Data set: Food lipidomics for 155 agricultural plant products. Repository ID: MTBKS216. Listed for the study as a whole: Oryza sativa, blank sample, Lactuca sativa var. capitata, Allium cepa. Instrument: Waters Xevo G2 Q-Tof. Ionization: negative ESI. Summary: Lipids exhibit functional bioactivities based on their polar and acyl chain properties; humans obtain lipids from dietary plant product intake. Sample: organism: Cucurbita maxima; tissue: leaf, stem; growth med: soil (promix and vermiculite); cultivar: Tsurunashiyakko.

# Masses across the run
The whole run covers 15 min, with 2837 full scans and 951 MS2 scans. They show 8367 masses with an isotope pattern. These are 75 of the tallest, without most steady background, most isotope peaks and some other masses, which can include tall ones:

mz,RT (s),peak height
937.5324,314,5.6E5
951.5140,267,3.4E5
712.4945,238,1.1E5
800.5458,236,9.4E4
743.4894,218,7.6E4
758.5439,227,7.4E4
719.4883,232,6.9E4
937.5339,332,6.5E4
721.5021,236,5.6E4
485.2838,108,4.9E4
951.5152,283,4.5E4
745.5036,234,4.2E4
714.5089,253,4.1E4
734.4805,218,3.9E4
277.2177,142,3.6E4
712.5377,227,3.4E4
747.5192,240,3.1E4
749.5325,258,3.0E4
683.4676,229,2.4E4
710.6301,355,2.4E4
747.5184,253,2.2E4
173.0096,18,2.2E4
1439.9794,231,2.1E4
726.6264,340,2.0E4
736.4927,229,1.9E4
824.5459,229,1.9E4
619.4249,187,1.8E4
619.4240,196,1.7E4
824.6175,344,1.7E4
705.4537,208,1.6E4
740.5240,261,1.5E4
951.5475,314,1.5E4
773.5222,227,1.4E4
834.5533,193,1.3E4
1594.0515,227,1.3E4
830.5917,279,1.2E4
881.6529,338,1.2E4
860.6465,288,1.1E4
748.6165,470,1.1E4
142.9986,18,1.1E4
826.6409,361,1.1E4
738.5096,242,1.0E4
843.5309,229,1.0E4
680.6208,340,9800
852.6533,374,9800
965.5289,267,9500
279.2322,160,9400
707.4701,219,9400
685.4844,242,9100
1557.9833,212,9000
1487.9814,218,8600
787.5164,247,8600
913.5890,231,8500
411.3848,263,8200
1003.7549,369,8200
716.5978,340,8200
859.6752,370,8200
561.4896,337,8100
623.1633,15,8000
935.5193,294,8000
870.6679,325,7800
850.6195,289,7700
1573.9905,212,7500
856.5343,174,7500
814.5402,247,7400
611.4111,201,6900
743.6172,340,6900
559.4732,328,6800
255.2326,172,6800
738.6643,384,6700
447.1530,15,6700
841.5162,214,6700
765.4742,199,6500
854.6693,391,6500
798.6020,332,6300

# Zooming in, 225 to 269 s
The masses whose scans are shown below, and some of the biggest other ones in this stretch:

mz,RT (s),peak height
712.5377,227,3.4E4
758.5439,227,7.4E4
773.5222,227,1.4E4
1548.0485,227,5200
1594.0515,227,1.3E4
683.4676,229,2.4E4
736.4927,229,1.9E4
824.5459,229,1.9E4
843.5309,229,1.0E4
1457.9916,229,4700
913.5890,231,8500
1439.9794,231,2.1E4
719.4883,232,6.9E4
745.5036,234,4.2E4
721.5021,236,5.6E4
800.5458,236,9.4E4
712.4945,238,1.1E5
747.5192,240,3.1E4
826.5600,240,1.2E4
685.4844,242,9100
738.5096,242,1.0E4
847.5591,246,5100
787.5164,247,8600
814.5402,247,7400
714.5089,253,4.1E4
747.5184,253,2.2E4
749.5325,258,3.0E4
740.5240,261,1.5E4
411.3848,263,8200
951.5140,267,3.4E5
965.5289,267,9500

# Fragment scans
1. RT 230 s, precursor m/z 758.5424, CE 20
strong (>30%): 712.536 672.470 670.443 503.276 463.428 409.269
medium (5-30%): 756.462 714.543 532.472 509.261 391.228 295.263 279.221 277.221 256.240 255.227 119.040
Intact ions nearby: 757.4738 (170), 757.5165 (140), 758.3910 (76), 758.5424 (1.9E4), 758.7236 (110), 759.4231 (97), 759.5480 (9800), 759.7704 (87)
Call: Composition C41H76NO11-; not identified further. This scan alone may not settle the call. Estimated probability 0.97.
Annotated peaks: 295.263 C19H35O2-; 391.228 C26H31O3-; 532.472 C34H62NO3-; 672.470 C36H66NO10- (loss of C5H10O); 712.536 C40H74NO9- (loss of CH2O2)

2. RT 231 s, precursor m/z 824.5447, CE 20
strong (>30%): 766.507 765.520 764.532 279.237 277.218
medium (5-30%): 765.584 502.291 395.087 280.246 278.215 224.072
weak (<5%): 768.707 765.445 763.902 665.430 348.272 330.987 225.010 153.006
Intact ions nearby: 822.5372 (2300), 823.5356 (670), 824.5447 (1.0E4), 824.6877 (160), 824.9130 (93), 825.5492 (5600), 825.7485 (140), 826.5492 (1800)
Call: Composition C45H79NO10P-; not identified further.

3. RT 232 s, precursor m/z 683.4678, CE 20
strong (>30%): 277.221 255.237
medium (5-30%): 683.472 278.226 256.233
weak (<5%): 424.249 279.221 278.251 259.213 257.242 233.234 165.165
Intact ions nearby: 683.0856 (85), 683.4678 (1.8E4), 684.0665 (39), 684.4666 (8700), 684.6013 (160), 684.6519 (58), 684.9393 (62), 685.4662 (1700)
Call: Composition C38H68O8P-; not identified further. This scan alone may not settle the call. Some main peaks are unassigned, so the spectrum may be mixed.

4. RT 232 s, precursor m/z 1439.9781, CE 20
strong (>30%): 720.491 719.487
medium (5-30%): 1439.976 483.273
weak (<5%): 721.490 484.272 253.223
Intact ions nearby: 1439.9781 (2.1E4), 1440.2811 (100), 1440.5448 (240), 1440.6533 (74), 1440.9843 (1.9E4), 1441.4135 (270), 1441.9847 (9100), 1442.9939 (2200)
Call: Composition C76H145O20P2-; not identified further. Another ion of the same compound would help confirm this. Some main peaks are unassigned, so the spectrum may be mixed.

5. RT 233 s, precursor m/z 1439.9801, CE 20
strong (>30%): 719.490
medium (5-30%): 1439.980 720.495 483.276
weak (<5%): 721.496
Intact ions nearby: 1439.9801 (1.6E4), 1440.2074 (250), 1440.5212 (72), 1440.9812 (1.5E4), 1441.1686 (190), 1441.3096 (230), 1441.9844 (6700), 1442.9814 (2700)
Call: Composition C76H145O20P2-; not identified further. Another ion of the same compound would help confirm this. Some main peaks are unassigned, so the spectrum may be mixed.

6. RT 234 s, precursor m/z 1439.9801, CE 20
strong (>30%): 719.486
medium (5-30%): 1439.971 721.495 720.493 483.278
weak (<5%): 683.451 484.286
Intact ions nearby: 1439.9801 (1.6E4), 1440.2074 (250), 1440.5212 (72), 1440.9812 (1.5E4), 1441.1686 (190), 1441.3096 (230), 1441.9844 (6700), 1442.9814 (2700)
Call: Composition C76H145O20P2-; not identified further. Another ion of the same compound would help confirm this. Some main peaks are unassigned, so the spectrum may be mixed.

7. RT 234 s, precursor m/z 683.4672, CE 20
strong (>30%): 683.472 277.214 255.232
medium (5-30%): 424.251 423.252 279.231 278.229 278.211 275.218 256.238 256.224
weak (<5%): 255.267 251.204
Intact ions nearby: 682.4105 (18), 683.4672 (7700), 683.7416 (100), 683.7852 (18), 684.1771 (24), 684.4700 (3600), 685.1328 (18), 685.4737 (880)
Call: Composition C38H68O8P-; not identified further. This scan alone may not settle the call. Some main peaks are unassigned, so the spectrum may be mixed.

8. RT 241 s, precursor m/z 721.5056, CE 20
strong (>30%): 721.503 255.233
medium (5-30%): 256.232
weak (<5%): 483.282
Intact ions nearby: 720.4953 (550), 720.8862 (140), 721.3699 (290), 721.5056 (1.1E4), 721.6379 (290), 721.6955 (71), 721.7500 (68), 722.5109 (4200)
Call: Ion formula probably C38H74O10P-.
Annotated peaks: 255.233 C16H31O2-; 721.503 precursor

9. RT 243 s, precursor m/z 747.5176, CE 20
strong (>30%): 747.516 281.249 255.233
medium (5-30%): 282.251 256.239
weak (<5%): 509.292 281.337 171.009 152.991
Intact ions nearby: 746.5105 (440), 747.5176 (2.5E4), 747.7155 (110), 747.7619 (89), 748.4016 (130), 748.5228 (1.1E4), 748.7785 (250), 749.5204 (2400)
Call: Ion formula probably C40H76O10P-.
Annotated peaks: 255.233 C16H31O2-; 281.249 C18H33O2-; 747.516 precursor

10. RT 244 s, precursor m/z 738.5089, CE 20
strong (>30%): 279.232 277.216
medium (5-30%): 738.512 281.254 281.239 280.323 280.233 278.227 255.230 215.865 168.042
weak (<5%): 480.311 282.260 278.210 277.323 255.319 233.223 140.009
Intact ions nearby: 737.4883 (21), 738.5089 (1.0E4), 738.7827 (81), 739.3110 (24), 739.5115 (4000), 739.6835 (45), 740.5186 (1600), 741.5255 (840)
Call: Tentatively the lipid PE 36:4 (C41H74NO8P, [M-H]-). Estimated probability 0.50.
Annotated peaks: 168.042 C4H11NO4P-; 277.216 C18H29O2-; 279.232 C18H31O2-; 738.512 precursor

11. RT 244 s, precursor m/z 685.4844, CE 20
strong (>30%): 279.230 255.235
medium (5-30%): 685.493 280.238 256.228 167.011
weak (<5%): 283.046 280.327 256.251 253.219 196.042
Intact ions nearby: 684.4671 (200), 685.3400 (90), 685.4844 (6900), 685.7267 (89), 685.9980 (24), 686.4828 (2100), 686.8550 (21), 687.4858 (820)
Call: Composition C38H70O8P-; not identified further. Some main peaks are unassigned, so the spectrum may be mixed.

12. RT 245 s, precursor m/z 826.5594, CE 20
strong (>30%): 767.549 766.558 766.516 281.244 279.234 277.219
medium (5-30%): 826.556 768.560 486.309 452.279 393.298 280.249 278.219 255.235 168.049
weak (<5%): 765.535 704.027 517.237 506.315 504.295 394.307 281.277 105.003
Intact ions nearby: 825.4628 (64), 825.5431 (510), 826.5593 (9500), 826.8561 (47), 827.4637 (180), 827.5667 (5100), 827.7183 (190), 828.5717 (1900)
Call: Tentatively the lipid PC 36:4 (C44H80NO8P, [M+HCOO]-). Estimated probability 0.53.
Annotated peaks: 255.235 C16H31O2-; 277.219 C18H29O2-; 279.234 C18H31O2-; 393.298 C24H41O4-; 826.556 precursor

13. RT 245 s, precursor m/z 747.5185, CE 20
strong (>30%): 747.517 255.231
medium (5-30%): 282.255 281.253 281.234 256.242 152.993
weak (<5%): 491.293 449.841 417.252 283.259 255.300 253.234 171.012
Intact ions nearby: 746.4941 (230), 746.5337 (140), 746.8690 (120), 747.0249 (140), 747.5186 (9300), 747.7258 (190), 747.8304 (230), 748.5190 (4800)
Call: Ion formula probably C40H76O10P-.
Annotated peaks: 255.231 C16H31O2-; 747.517 precursor

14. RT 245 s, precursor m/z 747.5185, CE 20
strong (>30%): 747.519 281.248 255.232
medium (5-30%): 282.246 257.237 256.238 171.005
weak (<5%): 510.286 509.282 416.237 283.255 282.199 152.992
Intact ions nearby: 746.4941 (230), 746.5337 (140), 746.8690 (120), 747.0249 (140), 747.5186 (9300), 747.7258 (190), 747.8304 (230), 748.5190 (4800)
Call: Ion formula probably C40H76O10P-.
Annotated peaks: 255.232 C16H31O2-; 281.248 C18H33O2-; 747.519 precursor

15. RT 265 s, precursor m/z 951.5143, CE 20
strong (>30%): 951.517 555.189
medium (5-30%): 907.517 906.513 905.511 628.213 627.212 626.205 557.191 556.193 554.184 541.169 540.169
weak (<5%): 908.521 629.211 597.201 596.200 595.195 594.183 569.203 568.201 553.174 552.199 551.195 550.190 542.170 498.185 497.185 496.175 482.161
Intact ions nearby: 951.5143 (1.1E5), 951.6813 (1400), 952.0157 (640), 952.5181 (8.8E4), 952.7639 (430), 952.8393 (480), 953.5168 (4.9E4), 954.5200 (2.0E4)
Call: Mass differences fit CO2 to 907.517, CH2O2 to 905.511. Formula: undetermined. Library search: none.

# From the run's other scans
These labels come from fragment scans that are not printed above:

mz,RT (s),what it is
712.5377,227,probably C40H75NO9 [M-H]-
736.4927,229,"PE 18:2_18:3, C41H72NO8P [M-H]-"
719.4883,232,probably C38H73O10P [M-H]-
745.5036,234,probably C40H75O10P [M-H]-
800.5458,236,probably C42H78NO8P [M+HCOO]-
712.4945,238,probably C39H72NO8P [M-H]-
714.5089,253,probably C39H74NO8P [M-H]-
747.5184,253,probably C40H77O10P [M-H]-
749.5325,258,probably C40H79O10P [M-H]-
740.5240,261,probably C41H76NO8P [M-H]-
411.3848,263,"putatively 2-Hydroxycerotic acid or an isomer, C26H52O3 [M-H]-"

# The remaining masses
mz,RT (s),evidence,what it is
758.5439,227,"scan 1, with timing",probably [M+HCOO]- of the molecule that gives 712.5377 (C40H75NO9)
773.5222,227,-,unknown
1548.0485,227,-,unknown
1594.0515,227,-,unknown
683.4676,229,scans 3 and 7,probably C38H68O8P- (the spectrum may be mixed)
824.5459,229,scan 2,probably C45H79NO10P-
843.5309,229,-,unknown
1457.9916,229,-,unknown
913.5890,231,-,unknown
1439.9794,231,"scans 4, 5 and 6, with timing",probably [2M-H]- of the molecule that gives 719.4883 (C38H73O10P)
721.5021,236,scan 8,tentatively C38H74O10P-
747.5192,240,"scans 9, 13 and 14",tentatively C40H76O10P-
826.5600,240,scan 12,"tentatively PC 36:4, C44H80NO8P [M+HCOO]-"
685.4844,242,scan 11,probably C38H70O8P- (the spectrum may be mixed)
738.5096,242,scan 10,"tentatively PE 36:4, C41H74NO8P [M-H]-"
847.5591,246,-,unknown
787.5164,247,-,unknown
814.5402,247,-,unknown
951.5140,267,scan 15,unknown
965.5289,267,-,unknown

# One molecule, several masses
- At 227 s, 2 masses probably come from one molecule, C40H75NO9: 712.5377 [M-H]- and 758.5439 [M+HCOO]-.
- At 232 s, 2 masses probably come from one molecule, C38H73O10P: 719.4883 [M-H]- and 1439.9794 [2M-H]-.